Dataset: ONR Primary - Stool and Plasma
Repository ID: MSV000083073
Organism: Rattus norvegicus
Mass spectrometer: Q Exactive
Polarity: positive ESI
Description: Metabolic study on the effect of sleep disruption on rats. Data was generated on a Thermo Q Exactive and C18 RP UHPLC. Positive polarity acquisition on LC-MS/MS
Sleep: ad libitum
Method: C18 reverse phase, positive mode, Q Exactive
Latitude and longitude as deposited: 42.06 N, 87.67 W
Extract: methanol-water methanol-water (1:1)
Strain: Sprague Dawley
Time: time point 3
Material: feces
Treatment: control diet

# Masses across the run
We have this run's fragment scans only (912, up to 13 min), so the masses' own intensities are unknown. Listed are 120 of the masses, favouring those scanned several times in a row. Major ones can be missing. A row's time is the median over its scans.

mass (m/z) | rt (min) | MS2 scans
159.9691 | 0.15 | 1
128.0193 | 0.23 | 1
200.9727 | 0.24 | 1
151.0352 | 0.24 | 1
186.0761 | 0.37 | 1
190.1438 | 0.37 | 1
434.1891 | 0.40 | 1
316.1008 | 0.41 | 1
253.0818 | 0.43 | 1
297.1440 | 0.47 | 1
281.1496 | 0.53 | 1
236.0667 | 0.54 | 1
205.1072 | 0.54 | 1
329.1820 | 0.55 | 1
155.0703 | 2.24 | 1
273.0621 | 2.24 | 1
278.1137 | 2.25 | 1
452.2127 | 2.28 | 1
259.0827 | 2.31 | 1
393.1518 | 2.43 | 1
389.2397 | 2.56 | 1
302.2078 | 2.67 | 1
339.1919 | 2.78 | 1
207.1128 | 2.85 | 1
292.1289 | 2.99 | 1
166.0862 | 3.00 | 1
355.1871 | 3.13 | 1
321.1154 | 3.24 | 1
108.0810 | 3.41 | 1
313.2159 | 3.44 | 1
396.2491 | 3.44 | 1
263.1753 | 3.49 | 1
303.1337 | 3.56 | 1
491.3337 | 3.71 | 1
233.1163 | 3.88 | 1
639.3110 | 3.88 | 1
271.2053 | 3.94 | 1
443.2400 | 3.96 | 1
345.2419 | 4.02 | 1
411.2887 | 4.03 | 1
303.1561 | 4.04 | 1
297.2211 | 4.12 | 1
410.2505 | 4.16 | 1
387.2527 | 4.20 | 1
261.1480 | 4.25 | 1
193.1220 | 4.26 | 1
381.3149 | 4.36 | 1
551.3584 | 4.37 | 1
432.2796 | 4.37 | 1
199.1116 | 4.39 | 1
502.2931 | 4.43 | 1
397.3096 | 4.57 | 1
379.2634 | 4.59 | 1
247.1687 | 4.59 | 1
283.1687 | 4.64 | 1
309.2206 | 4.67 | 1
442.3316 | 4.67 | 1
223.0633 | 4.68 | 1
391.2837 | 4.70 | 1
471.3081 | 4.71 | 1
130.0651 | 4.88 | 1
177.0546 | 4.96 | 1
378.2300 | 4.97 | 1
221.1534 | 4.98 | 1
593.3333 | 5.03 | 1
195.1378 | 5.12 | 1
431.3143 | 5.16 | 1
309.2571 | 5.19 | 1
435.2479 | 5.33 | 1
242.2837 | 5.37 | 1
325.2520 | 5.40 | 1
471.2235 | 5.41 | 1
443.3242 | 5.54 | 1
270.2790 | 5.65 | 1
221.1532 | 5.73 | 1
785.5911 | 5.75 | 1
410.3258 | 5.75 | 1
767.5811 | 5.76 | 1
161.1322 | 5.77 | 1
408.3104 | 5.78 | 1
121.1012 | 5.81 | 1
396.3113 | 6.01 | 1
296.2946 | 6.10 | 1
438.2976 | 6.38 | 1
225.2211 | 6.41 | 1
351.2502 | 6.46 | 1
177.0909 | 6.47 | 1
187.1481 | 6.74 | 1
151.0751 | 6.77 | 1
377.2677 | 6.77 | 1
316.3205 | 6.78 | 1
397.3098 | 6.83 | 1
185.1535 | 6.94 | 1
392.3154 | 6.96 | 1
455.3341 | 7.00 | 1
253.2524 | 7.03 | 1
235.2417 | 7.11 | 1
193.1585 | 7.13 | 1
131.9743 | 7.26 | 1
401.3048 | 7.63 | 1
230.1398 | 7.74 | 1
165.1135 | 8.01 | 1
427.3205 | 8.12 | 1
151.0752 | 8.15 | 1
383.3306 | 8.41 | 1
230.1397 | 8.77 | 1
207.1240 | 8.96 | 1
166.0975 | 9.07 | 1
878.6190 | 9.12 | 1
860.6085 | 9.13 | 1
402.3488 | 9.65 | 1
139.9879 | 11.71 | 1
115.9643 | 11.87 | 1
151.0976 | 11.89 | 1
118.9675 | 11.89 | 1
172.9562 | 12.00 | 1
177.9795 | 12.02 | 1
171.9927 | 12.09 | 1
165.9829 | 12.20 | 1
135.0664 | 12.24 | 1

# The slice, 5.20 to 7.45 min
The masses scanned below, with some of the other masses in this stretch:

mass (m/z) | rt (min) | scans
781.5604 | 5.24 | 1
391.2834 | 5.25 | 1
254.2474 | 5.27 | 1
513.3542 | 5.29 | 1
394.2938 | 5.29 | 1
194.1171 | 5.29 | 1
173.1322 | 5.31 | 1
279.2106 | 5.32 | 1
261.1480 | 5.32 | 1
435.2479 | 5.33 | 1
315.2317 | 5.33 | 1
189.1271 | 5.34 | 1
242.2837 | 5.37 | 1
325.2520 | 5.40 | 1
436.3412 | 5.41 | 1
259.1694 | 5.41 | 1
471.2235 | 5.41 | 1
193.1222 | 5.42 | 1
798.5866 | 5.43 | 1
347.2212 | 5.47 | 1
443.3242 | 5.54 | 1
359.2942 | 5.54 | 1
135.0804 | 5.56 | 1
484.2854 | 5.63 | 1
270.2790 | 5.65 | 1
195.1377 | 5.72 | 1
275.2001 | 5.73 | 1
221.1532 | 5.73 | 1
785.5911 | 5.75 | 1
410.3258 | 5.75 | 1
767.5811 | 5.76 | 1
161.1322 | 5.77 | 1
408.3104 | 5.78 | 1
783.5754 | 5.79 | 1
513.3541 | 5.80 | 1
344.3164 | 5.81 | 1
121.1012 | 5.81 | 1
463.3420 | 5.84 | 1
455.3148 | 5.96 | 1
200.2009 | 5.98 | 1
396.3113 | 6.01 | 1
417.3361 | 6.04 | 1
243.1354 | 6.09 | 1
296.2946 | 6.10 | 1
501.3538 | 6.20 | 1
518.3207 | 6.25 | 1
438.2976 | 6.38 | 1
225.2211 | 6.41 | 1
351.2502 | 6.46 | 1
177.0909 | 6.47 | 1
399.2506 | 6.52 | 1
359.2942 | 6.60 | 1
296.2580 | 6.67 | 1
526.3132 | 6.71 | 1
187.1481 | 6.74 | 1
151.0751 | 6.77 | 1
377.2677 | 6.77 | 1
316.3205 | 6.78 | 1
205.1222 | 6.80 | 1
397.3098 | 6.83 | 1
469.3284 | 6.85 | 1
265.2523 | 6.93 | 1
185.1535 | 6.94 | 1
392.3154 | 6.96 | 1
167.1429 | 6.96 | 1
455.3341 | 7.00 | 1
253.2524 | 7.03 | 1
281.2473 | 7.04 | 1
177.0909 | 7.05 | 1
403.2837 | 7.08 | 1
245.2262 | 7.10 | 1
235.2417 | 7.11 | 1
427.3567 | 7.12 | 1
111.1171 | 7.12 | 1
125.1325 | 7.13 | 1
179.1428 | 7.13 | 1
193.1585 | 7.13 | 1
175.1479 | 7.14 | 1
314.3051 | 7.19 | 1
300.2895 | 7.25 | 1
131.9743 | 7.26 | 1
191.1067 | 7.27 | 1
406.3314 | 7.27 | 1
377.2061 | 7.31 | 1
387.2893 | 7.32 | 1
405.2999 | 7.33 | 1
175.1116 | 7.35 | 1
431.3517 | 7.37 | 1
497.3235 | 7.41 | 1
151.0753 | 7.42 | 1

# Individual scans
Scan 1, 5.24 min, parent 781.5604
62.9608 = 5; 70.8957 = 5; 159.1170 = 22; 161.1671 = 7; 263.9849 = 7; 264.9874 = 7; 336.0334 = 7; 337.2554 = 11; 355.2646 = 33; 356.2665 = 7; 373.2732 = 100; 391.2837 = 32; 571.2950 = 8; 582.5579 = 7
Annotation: Ion formula C48H77O8+; adduct and structure open. Class: Steroids and steroid derivatives.
Peak assignments:
- 159.1170 = C12H15+
- 355.2646 = C24H35O2+
- 373.2732 = C24H37O3+
- 391.2837 = C24H39O4+

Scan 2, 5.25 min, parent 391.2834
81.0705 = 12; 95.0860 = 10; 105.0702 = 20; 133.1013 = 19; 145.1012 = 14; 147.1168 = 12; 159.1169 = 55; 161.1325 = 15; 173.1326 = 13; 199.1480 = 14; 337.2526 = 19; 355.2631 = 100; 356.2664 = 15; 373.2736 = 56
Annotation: Ion formula C24H39O4+; adduct and structure open. Class: Steroids and steroid derivatives. May be an in-source fragment.
Peak assignments:
- 81.0705 = C6H9+
- 95.0860 = C7H11+
- 105.0702 = C8H9+
- 133.1013 = C10H13+
- 145.1012 = C11H13+
- 147.1168 = C11H15+
- 159.1169 = C12H15+
- 161.1325 = C12H17+
- 173.1326 = C13H17+
- 199.1480 = C15H19+
- 337.2526 = C24H33O+ (loss of 3 H2O)
- 355.2631 = C24H35O2+ (loss of 2 H2O)
- 373.2736 = C24H37O3+ (loss of H2O)

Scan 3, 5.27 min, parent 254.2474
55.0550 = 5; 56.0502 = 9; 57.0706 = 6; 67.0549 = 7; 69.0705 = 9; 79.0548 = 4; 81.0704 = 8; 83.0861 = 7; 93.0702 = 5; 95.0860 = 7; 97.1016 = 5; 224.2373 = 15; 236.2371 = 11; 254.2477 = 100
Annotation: Ion formula C16H32NO+; adduct and structure open.
Peak assignments:
- 55.0550 = C4H7+
- 56.0502 = C3H6N+
- 57.0706 = C4H9+
- 67.0549 = C5H7+
- 69.0705 = C5H9+
- 79.0548 = C6H7+
- 81.0704 = C6H9+
- 83.0861 = C6H11+
- 93.0702 = C7H9+
- 95.0860 = C7H11+
- 97.1016 = C7H13+
- 224.2373 = C15H30N+ (loss of CH2O)
- 236.2371 = C16H30N+ (loss of H2O)
- 254.2477 = precursor

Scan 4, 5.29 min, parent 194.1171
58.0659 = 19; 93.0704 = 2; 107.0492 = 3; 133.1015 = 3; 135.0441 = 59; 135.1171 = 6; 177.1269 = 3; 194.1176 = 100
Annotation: Ion formula C11H16NO2+; adduct and structure open.
Peak assignments:
- 58.0659 = C3H8N+
- 93.0704 = C7H9+
- 107.0492 = C7H7O+ (loss of C4H9NO)
- 133.1015 = C10H13+ (loss of CH3NO2)
- 135.0441 = C8H7O2+ (loss of C3H9N)
- 135.1171 = C10H15+ (loss of CHNO2)
- 194.1176 = precursor

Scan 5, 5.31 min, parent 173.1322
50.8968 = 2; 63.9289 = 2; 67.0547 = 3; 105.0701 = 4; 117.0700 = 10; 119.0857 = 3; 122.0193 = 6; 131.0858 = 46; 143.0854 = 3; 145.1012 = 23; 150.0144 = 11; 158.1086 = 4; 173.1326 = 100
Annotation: Ion formula C13H17+; adduct and structure open.
Candidates, with the chance of each:
- 4,6,7-trimethyl-1,2,3,4-tetrahydronaphthalen-1-ol, Cc1cc2c(cc1C)C(O)CCC2C as [M+H-H2O]+ (0.05)
- 2,2,4,7-tetramethyl-1,3-dihydroinden-1-ol, Cc1ccc(C)c2c1CC(C)(C)C2O as [M+H-H2O]+ (0.04)
- 1,1,6-Trimethyl-1,2-dihydronaphthalene, Cc1ccc2c(c1)C=CCC2(C)C as [M+H]+ (0.03)
- not listed (0.88)
Peak assignments:
- 67.0547 = C5H7+
- 105.0701 = C8H9+ (loss of C5H8)
- 117.0700 = C9H9+ (loss of C4H8)
- 119.0857 = C9H11+ (loss of C4H6)
- 131.0858 = C10H11+ (loss of C3H6)
- 143.0854 = C11H11+ (loss of C2H6)
- 145.1012 = C11H13+ (loss of C2H4)
- 173.1326 = precursor

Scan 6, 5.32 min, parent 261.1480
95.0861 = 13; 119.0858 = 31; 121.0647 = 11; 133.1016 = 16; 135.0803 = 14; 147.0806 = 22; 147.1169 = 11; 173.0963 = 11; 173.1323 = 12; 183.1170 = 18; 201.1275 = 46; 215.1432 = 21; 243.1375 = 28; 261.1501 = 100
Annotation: Ion formula C16H21O3+; adduct and structure open.
Peak assignments:
- 95.0861 = C7H11+
- 119.0858 = C9H11+
- 121.0647 = C8H9O+
- 133.1016 = C10H13+
- 135.0803 = C9H11O+
- 147.0806 = C10H11O+
- 147.1169 = C11H15+
- 173.0963 = C12H13O+ (loss of C4H8O2)
- 173.1323 = C13H17+ (loss of C3H4O3)
- 183.1170 = C14H15+ (loss of C2H6O3)
- 201.1275 = C14H17O+ (loss of C2H4O2)
- 215.1432 = C15H19O+ (loss of CH2O2)
- 243.1375 = C16H19O2+ (loss of H2O)
- 261.1501 = precursor

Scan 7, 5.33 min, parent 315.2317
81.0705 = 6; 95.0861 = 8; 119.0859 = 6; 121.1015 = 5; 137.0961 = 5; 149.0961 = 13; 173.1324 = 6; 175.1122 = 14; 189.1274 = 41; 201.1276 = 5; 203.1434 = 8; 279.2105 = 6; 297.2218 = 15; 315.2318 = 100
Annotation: Ion formula C21H31O2+; adduct and structure open.
Peak assignments:
- 81.0705 = C6H9+
- 95.0861 = C7H11+
- 119.0859 = C9H11+
- 121.1015 = C9H13+
- 137.0961 = C9H13O+
- 149.0961 = C10H13O+
- 173.1324 = C13H17+
- 175.1122 = C12H15O+
- 189.1274 = C13H17O+
- 201.1276 = C14H17O+
- 203.1434 = C14H19O+
- 279.2105 = C21H27+ (loss of 2 H2O)
- 297.2218 = C21H29O+ (loss of H2O)
- 315.2318 = precursor

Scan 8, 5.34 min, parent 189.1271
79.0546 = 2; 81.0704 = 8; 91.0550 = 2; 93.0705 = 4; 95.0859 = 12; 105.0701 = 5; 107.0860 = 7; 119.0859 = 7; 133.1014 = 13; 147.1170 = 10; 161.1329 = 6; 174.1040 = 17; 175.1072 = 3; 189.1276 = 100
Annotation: Ion formula C13H17O+; adduct and structure open.
Peak assignments:
- 79.0546 = C6H7+
- 81.0704 = C6H9+
- 91.0550 = C7H7+ (loss of C6H10O)
- 93.0705 = C7H9+ (loss of C6H8O)
- 95.0859 = C7H11+ (loss of C6H6O)
- 105.0701 = C8H9+ (loss of C5H8O)
- 107.0860 = C8H11+ (loss of C5H6O)
- 119.0859 = C9H11+ (loss of C4H6O)
- 133.1014 = C10H13+ (loss of C3H4O)
- 147.1170 = C11H15+ (loss of C2H2O)
- 161.1329 = C12H17+ (loss of CO)
- 174.1040 = C12H14O+•
- 189.1276 = precursor

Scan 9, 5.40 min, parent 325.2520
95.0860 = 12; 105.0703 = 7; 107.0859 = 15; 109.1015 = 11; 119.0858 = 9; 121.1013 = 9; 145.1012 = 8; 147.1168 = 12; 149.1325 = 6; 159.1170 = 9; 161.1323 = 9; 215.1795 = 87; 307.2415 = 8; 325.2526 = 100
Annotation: Ion formula C23H33O+; adduct and structure open.
Peak assignments:
- 95.0860 = C7H11+
- 105.0703 = C8H9+
- 107.0859 = C8H11+
- 109.1015 = C8H13+
- 119.0858 = C9H11+
- 121.1013 = C9H13+
- 145.1012 = C11H13+
- 147.1168 = C11H15+
- 149.1325 = C11H17+
- 159.1170 = C12H15+
- 161.1323 = C12H17+
- 215.1795 = C16H23+
- 307.2415 = C23H31+ (loss of H2O)
- 325.2526 = precursor

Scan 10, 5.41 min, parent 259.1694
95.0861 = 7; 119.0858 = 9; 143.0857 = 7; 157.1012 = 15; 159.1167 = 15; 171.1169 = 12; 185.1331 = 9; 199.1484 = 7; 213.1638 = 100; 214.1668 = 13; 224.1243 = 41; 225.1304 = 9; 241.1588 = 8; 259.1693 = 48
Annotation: Ion formula C17H23O2+; adduct and structure open.
Peak assignments:
- 95.0861 = C7H11+
- 119.0858 = C9H11+
- 143.0857 = C11H11+
- 157.1012 = C12H13+
- 159.1167 = C12H15+
- 171.1169 = C13H15+ (loss of C4H8O2)
- 185.1331 = C14H17+ (loss of C3H6O2)
- 199.1484 = C15H19+ (loss of C2H4O2)
- 213.1638 = C16H21+ (loss of CH2O2)
- 241.1588 = C17H21O+ (loss of H2O)
- 259.1693 = precursor

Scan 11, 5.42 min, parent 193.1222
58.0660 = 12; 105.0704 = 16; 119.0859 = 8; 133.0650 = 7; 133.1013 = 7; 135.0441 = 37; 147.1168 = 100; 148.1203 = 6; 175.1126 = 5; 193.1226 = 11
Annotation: Ion formula C12H17O2+; adduct and structure open.
Peak assignments:
- 105.0704 = C8H9+ (loss of C4H8O2)
- 119.0859 = C9H11+ (loss of C3H6O2)
- 133.0650 = C9H9O+ (loss of C3H8O)
- 133.1013 = C10H13+ (loss of C2H4O2)
- 135.0441 = C8H7O2+ (loss of C4H10)
- 147.1168 = C11H15+ (loss of CH2O2)
- 175.1126 = C12H15O+ (loss of H2O)
- 193.1226 = precursor

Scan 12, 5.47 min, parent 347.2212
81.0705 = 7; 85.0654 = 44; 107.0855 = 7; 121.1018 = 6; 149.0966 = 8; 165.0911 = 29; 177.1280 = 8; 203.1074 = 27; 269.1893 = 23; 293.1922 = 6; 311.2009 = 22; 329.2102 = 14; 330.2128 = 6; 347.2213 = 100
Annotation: Ion C21H31O4+, likely [M+H]+ of C21H30O4; structure open. Class: Steroids and steroid derivatives.
Candidates for C21H30O4 [M+H]+, with the chance of each:
- CC(=O)C1CCC2C3=CC(=O)C4CC(O)CCC4(C)C3C(O)CC12C (0.10)
- CC(=O)C1CCC2C3C(=O)C=C4CC(O)CCC4(C)C3C(O)CC12C (0.10)
- CC(=O)C1CCC2C3=CC(=O)C4CC(O)C(O)CC4(C)C3CCC12C (0.09)
- not listed (0.71)
Peak assignments:
- 81.0705 = C6H9+
- 85.0654 = C5H9O+
- 107.0855 = C8H11+
- 121.1018 = C9H13+
- 149.0966 = C10H13O+
- 165.0911 = C10H13O2+
- 177.1280 = C12H17O+
- 203.1074 = C13H15O2+
- 311.2009 = C21H27O2+ (loss of 2 H2O)
- 347.2213 = precursor

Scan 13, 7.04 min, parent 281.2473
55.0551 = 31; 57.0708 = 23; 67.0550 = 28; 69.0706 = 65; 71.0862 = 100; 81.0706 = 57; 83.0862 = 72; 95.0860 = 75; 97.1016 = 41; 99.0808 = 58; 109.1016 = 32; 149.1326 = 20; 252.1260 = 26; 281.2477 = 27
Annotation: Ion formula C18H33O2+; adduct and structure open. Class: Fatty Acyls.
Peak assignments:
- 55.0551 = C4H7+
- 57.0708 = C4H9+
- 67.0550 = C5H7+
- 69.0706 = C5H9+
- 71.0862 = C5H11+
- 81.0706 = C6H9+
- 83.0862 = C6H11+
- 95.0860 = C7H11+
- 97.1016 = C7H13+
- 99.0808 = C6H11O+
- 109.1016 = C8H13+
- 149.1326 = C11H17+
- 281.2477 = precursor

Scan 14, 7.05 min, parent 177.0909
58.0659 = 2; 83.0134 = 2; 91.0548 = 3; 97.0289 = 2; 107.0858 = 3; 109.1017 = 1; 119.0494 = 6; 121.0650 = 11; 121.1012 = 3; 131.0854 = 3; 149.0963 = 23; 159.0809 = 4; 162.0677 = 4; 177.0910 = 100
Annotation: Ion formula C11H13O2+; adduct and structure open.
Peak assignments:
- 83.0134 = C4H3O2+ (loss of C7H10)
- 91.0548 = C7H7+ (loss of C4H6O2)
- 97.0289 = C5H5O2+ (loss of C6H8)
- 107.0858 = C8H11+ (loss of C3H2O2)
- 119.0494 = C8H7O+ (loss of C3H6O)
- 121.0650 = C8H9O+ (loss of C3H4O)
- 121.1012 = C9H13+ (loss of C2O2)
- 131.0854 = C10H11+ (loss of CH2O2)
- 149.0963 = C10H13O+ (loss of CO)
- 159.0809 = C11H11O+ (loss of H2O)
- 162.0677 = C10H10O2+•
- 177.0910 = precursor

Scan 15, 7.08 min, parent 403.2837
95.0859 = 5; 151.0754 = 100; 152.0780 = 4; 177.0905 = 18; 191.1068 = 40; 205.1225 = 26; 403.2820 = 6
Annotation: Ion formula C25H39O4+; adduct and structure open.
Peak assignments:
- 95.0859 = C7H11+
- 151.0754 = C9H11O2+
- 177.0905 = C11H13O2+
- 191.1068 = C12H15O2+
- 205.1225 = C13H17O2+
- 403.2820 = precursor

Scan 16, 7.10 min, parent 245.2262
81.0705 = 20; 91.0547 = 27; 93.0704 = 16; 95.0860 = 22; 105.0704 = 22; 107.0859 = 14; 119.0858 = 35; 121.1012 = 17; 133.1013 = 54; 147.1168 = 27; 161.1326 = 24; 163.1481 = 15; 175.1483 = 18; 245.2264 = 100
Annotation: Ion formula C18H29+; adduct and structure open.
Peak assignments:
- 81.0705 = C6H9+
- 91.0547 = C7H7+
- 93.0704 = C7H9+
- 95.0860 = C7H11+
- 105.0704 = C8H9+
- 107.0859 = C8H11+
- 119.0858 = C9H11+
- 121.1012 = C9H13+
- 133.1013 = C10H13+
- 147.1168 = C11H15+ (loss of C7H14)
- 161.1326 = C12H17+ (loss of C6H12)
- 163.1481 = C12H19+ (loss of C6H10)
- 175.1483 = C13H19+ (loss of C5H10)
- 245.2264 = precursor

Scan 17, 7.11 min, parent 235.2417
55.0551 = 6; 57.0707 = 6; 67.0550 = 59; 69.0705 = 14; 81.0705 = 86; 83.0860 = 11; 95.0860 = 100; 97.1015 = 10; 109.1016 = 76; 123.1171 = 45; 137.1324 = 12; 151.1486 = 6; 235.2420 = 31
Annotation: Ion formula C17H31+; adduct and structure open.
Candidates, with the chance of each:
- heptadeca-8,10-dien-7-ol, CCCCCCC=CC=CC(O)CCCCCC as [M+H-H2O]+ (0.12)
- heptadeca-9,11-dien-8-ol, CCCCCC=CC=CC(O)CCCCCCC as [M+H-H2O]+ (0.12)
- heptadeca-7,9-dien-6-ol, CCCCCCCC=CC=CC(O)CCCCC as [M+H-H2O]+ (0.12)
- 3Z,6Z,9Z-Heptadecatriene, CCC=CCC=CCC=CCCCCCCC as [M+H]+ (0.08)
- not listed (0.56)
Peak assignments:
- 55.0551 = C4H7+
- 57.0707 = C4H9+
- 67.0550 = C5H7+
- 69.0705 = C5H9+
- 81.0705 = C6H9+
- 83.0860 = C6H11+
- 95.0860 = C7H11+
- 97.1015 = C7H13+
- 109.1016 = C8H13+
- 123.1171 = C9H15+
- 137.1324 = C10H17+ (loss of C7H14)
- 151.1486 = C11H19+ (loss of C6H12)
- 235.2420 = precursor

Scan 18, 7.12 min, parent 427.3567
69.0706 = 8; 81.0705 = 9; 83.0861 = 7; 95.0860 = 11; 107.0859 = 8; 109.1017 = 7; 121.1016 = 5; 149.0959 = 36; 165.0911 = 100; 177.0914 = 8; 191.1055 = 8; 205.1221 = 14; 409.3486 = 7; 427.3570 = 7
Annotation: Ion formula C29H47O2+; adduct and structure open. Class: Prenol lipids.
Peak assignments:
- 69.0706 = C5H9+
- 81.0705 = C6H9+
- 83.0861 = C6H11+
- 95.0860 = C7H11+
- 107.0859 = C8H11+
- 109.1017 = C8H13+
- 121.1016 = C9H13+
- 149.0959 = C10H13O+
- 165.0911 = C10H13O2+
- 177.0914 = C11H13O2+
- 205.1221 = C13H17O2+
- 409.3486 = C29H45O+ (loss of H2O)
- 427.3570 = precursor

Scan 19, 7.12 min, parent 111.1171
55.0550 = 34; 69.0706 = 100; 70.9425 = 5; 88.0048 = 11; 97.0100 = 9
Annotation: Ion formula C8H15+; adduct and structure open.
Peak assignments:
- 55.0550 = C4H7+ (loss of C4H8)
- 69.0706 = C5H9+ (loss of C3H6)

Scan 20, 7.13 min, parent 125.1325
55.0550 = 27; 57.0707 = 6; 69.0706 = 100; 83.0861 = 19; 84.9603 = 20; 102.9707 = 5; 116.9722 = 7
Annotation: Ion formula C9H17+; adduct and structure open.
Peak assignments:
- 55.0550 = C4H7+ (loss of C5H10)
- 57.0707 = C4H9+ (loss of C5H8)
- 69.0706 = C5H9+ (loss of C4H8)
- 83.0861 = C6H11+ (loss of C3H6)

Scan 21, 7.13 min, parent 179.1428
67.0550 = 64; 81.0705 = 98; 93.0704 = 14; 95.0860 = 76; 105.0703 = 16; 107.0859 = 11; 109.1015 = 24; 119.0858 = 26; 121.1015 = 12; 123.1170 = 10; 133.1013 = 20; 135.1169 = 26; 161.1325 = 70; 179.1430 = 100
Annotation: Ion formula C12H19O+; adduct and structure open.
Peak assignments:
- 67.0550 = C5H7+
- 81.0705 = C6H9+ (loss of C6H10O)
- 93.0704 = C7H9+ (loss of C5H10O)
- 95.0860 = C7H11+ (loss of C5H8O)
- 105.0703 = C8H9+ (loss of C4H10O)
- 107.0859 = C8H11+ (loss of C4H8O)
- 109.1015 = C8H13+ (loss of C4H6O)
- 119.0858 = C9H11+ (loss of C3H8O)
- 121.1015 = C9H13+ (loss of C3H6O)
- 123.1170 = C9H15+ (loss of C3H4O)
- 133.1013 = C10H13+ (loss of C2H6O)
- 135.1169 = C10H15+ (loss of C2H4O)
- 161.1325 = C12H17+ (loss of H2O)
- 179.1430 = precursor

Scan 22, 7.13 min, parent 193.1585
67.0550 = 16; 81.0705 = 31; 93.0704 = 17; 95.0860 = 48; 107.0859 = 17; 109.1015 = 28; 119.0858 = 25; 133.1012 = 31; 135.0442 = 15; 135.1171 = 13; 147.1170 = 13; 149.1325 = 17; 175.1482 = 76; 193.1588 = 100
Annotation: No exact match. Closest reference: 12-Hydroxy lauric acid, O=C(O)CCCCCCCCCCCO ([M+H-2H2O]+ 181.1587), shifted by +12.0000 (+C). That gives C13H21O+. Treat the relationship as a lead only.
Peak assignments:
- 67.0550 = C5H7+
- 81.0705 = C6H9+
- 93.0704 = C7H9+
- 95.0860 = C7H11+ (loss of C6H10O)
- 107.0859 = C8H11+ (loss of C5H10O)
- 109.1015 = C8H13+ (loss of C5H8O)
- 119.0858 = C9H11+ (loss of C4H10O)
- 133.1012 = C10H13+ (loss of C3H8O)
- 135.1171 = C10H15+ (loss of C3H6O)
- 147.1170 = C11H15+ (loss of C2H6O)
- 149.1325 = C11H17+ (loss of C2H4O)
- 175.1482 = C13H19+ (loss of H2O)
- 193.1588 = precursor

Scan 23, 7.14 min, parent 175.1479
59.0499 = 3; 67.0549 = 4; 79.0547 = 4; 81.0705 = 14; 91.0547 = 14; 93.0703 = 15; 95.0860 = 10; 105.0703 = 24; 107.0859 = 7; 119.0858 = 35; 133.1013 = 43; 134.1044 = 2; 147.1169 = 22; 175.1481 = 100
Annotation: Ion formula C13H19+; adduct and structure open.
Peak assignments:
- 67.0549 = C5H7+
- 79.0547 = C6H7+ (loss of C7H12)
- 81.0705 = C6H9+ (loss of C7H10)
- 91.0547 = C7H7+ (loss of C6H12)
- 93.0703 = C7H9+ (loss of C6H10)
- 95.0860 = C7H11+ (loss of C6H8)
- 105.0703 = C8H9+ (loss of C5H10)
- 107.0859 = C8H11+ (loss of C5H8)
- 119.0858 = C9H11+ (loss of C4H8)
- 133.1013 = C10H13+ (loss of C3H6)
- 147.1169 = C11H15+ (loss of C2H4)
- 175.1481 = precursor

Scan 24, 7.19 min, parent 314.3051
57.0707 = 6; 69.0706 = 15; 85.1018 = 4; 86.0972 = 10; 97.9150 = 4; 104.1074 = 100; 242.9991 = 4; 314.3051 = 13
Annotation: Ion C19H40NO2+, likely [M+H]+ of C19H39NO2; structure open.
Candidates for C19H39NO2 [M+H]+, with the chance of each:
- N-[(2R)-1-hydroxy-3-methylbutan-2-yl]tetradecanamide, CCCCCCCCCCCCCC(=O)NC(CO)C(C)C (0.16)
- not listed (0.84)
Peak assignments:
- 57.0707 = C4H9+
- 69.0706 = C5H9+
- 85.1018 = C6H13+
- 86.0972 = C5H12N+
- 104.1074 = C5H14NO+
- 314.3051 = precursor

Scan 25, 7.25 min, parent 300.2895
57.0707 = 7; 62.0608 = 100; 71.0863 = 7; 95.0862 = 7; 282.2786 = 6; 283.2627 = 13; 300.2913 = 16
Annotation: Palmitoylethanolamide, C18H37NO2, [M+H]+, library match (level 2). SMILES CCCCCCCCCCCCCCCC(=O)NCCO Chain isomers are possible. Compound class: Organic acids and derivatives > Carboximidic acids and derivatives.
Peak assignments:
- 57.0707 = C4H9+
- 62.0608 = C2H8NO+
- 71.0863 = C5H11+
- 95.0862 = C7H11+
- 283.2627 = C18H35O2+ (loss of NH3)
- 300.2913 = precursor

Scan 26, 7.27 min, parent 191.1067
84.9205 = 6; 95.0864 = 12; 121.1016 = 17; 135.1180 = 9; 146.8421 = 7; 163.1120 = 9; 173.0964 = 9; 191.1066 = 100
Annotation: Ion formula C12H15O2+; adduct and structure open.
Candidates for C12H14O2 [M+H]+, with the chance of each:
- 1,2,3,4,5,6-hexahydronaphthalene-1,2-dicarbaldehyde, O=CC1CCC2=C(C=CCC2)C1C=O (0.22)
- 2-(6-oxocyclohexen-1-yl)cyclohex-2-en-1-one, O=C1CCCC=C1C1=CCCCC1=O (0.11)
- C=C(C)CC1=CC(=O)C(C)=C(C)C1=O (0.06)
- 2-methyl-2-phenylmethoxybut-3-enal, C=CC(C)(C=O)OCc1ccccc1 (0.05)
- not listed (0.56)
Peak assignments:
- 95.0864 = C7H11+ (loss of C5H4O2)
- 121.1016 = C9H13+ (loss of C3H2O2)
- 135.1180 = C10H15+ (loss of C2O2)
- 163.1120 = C11H15O+ (loss of CO)
- 173.0964 = C12H13O+ (loss of H2O)
- 191.1066 = precursor

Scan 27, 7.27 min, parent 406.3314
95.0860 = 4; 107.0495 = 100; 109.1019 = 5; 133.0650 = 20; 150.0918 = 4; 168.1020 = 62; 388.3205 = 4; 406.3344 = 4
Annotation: Ion C25H44NO3+, likely [M+H]+ of C25H43NO3; structure open. Class: Benzene and substituted derivatives.
Candidates for C25H43NO3 [M+H]+, with the chance of each:
- CCCCCCCCCCCCCCCC(=O)NC(CO)Cc1ccc(O)cc1 (in silico) (0.17)
- not listed (0.83)
Peak assignments:
- 95.0860 = C7H11+
- 107.0495 = C7H7O+
- 109.1019 = C8H13+
- 133.0650 = C9H9O+
- 150.0918 = C9H12NO+
- 168.1020 = C9H14NO2+
- 388.3205 = C25H42NO2+ (loss of H2O)
- 406.3344 = precursor

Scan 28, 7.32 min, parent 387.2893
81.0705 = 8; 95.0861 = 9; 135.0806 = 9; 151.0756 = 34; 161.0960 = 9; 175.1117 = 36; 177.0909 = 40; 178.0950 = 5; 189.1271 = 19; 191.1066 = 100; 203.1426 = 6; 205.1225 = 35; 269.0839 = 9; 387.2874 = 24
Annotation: Tentative composition C25H39O3+.
Peak assignments:
- 81.0705 = C6H9+
- 95.0861 = C7H11+
- 135.0806 = C9H11O+
- 151.0756 = C9H11O2+
- 161.0960 = C11H13O+
- 175.1117 = C12H15O+
- 177.0909 = C11H13O2+
- 189.1271 = C13H17O+
- 191.1066 = C12H15O2+
- 203.1426 = C14H19O+
- 205.1225 = C13H17O2+
- 387.2874 = precursor

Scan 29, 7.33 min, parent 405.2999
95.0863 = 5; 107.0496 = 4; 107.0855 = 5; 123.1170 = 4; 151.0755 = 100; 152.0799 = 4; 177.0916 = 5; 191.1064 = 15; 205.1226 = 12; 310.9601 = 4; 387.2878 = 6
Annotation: Ion formula C25H41O4+; adduct and structure open. Class: Prenol lipids.
Peak assignments:
- 95.0863 = C7H11+
- 107.0496 = C7H7O+
- 107.0855 = C8H11+
- 123.1170 = C9H15+
- 151.0755 = C9H11O2+
- 177.0916 = C11H13O2+
- 191.1064 = C12H15O2+
- 205.1226 = C13H17O2+

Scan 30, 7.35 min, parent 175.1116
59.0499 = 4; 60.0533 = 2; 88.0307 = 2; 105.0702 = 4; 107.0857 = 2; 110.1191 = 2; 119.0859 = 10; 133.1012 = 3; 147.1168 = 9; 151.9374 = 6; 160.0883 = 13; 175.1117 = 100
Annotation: Tentative composition C12H15O+. May be an in-source fragment.
Peak assignments:
- 59.0499 = C3H7O+
- 88.0307 = C7H4+•
- 105.0702 = C8H9+ (loss of C4H6O)
- 107.0857 = C8H11+ (loss of C4H4O)
- 119.0859 = C9H11+ (loss of C3H4O)
- 133.1012 = C10H13+ (loss of C2H2O)
- 147.1168 = C11H15+ (loss of CO)
- 160.0883 = C11H12O+•
- 175.1117 = precursor

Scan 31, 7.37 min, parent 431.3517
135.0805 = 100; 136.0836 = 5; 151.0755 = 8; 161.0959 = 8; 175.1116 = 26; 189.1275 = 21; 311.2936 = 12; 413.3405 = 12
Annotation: Ion formula C28H47O3+; adduct and structure open.
Peak assignments:
- 135.0805 = C9H11O+
- 151.0755 = C9H11O2+
- 161.0959 = C11H13O+
- 175.1116 = C12H15O+
- 189.1275 = C13H17O+

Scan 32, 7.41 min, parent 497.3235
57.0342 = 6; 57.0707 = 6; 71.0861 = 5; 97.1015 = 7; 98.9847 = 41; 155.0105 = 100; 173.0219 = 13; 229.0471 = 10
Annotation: Lipid LPG O-18:1 (C24H49O8P, [M+H]+); chains and positions are not fixed.
Peak assignments:
- 57.0342 = C3H5O+
- 57.0707 = C4H9+
- 71.0861 = C5H11+
- 97.1015 = C7H13+
- 98.9847 = H4O4P+
- 155.0105 = C3H8O5P+
- 173.0219 = C3H10O6P+
- 229.0471 = C6H14O7P+

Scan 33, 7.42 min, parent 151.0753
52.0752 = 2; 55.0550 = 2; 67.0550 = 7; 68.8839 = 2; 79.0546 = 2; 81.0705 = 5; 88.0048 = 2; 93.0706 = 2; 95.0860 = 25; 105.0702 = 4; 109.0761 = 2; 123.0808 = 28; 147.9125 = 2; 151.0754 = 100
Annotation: Ion formula C9H11O2+; adduct and structure open.
Peak assignments:
- 55.0550 = C4H7+ (loss of C5H4O2)
- 67.0550 = C5H7+ (loss of C4H4O2)
- 79.0546 = C6H7+ (loss of C3H4O2)
- 81.0705 = C6H9+ (loss of C3H2O2)
- 93.0706 = C7H9+ (loss of C2H2O2)
- 95.0860 = C7H11+ (loss of C2O2)
- 105.0702 = C8H9+ (loss of CH2O2)
- 123.0808 = C8H11O+ (loss of CO)
- 151.0754 = precursor

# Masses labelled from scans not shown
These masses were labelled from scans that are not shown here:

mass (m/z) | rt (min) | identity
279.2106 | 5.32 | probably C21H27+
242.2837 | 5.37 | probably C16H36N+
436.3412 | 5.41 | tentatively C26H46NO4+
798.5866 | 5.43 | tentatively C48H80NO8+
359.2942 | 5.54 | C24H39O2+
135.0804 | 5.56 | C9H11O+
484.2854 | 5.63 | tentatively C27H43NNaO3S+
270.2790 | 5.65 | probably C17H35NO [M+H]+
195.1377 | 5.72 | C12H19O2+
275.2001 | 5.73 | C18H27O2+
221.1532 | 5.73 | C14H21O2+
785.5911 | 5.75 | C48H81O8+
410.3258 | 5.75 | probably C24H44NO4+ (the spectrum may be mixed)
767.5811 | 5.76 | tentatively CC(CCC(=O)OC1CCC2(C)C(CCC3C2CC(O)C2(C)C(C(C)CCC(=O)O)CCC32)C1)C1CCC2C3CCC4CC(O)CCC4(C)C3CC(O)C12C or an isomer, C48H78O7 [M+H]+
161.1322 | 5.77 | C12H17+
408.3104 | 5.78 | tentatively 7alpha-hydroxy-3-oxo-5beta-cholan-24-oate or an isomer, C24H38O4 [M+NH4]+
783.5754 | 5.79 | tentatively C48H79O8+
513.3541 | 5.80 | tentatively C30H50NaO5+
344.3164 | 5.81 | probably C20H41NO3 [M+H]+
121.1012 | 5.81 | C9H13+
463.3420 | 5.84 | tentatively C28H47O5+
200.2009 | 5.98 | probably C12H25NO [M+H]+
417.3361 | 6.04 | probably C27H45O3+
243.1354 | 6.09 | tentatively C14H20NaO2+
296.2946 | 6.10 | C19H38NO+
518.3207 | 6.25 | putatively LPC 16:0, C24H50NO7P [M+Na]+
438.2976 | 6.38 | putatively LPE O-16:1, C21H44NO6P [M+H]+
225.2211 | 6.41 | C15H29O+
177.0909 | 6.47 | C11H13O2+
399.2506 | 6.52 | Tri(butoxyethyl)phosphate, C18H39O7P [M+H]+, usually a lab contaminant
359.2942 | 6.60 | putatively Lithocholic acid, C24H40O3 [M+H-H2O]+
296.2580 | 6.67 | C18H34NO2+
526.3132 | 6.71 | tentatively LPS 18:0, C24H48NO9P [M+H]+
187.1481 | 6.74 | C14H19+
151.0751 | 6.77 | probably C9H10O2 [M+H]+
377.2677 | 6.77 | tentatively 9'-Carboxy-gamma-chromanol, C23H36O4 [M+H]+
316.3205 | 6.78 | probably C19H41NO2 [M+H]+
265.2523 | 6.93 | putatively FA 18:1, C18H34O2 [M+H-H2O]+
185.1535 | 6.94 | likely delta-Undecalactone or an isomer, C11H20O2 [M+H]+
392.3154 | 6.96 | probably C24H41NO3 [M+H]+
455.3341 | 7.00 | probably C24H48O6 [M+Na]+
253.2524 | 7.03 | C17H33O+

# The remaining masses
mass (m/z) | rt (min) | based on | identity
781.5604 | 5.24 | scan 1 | C48H77O8+
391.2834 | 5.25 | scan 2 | C24H39O4+
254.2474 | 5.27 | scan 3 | C16H32NO+
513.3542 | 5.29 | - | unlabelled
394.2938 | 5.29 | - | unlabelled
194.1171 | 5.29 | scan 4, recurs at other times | C11H16NO2+ (perhaps background, or a peak's tail)
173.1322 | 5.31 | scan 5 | C13H17+
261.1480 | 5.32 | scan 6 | C16H21O3+
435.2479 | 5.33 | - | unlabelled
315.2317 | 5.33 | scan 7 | C21H31O2+
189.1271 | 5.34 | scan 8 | C13H17O+
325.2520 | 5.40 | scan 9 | C23H33O+
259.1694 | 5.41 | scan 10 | C17H23O2+
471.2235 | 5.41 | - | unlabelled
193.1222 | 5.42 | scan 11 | C12H17O2+
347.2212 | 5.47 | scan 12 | probably C21H30O4 [M+H]+
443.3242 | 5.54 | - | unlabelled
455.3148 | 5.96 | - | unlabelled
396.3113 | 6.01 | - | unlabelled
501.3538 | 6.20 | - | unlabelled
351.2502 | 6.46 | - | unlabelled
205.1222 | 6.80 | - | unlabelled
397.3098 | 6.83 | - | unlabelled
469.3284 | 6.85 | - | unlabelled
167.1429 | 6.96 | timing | probably [M+H-H2O]+ of the molecule that gives 185.1535 (likely delta-Undecalactone or an isomer)
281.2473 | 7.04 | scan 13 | C18H33O2+
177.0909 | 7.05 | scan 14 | C11H13O2+
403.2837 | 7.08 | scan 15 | C25H39O4+
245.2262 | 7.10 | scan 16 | C18H29+
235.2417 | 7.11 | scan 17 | C17H31+
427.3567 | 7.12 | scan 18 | C29H47O2+
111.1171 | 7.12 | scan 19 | C8H15+
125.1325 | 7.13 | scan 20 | C9H17+
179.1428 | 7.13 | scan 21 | C12H19O+
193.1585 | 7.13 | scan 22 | C13H21O+
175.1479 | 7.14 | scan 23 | C13H19+
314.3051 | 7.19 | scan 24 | probably C19H39NO2 [M+H]+
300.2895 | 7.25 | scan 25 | putatively Palmitoylethanolamide or an isomer, C18H37NO2 [M+H]+
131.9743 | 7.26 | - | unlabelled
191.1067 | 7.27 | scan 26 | C12H15O2+
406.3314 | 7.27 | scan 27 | probably C25H43NO3 [M+H]+
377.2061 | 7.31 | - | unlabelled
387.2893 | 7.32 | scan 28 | tentatively C25H39O3+
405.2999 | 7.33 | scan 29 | C25H41O4+
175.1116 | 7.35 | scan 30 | tentatively C12H15O+
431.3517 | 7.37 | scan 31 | C28H47O3+
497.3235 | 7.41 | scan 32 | LPG O-18:1, C24H49O8P [M+H]+
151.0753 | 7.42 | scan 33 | C9H11O2+

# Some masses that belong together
- At 6.94 min, 2 masses probably come from one molecule, likely delta-Undecalactone or an isomer (C11H20O2): 185.1535 [M+H]+ and 167.1429 [M+H-H2O]+.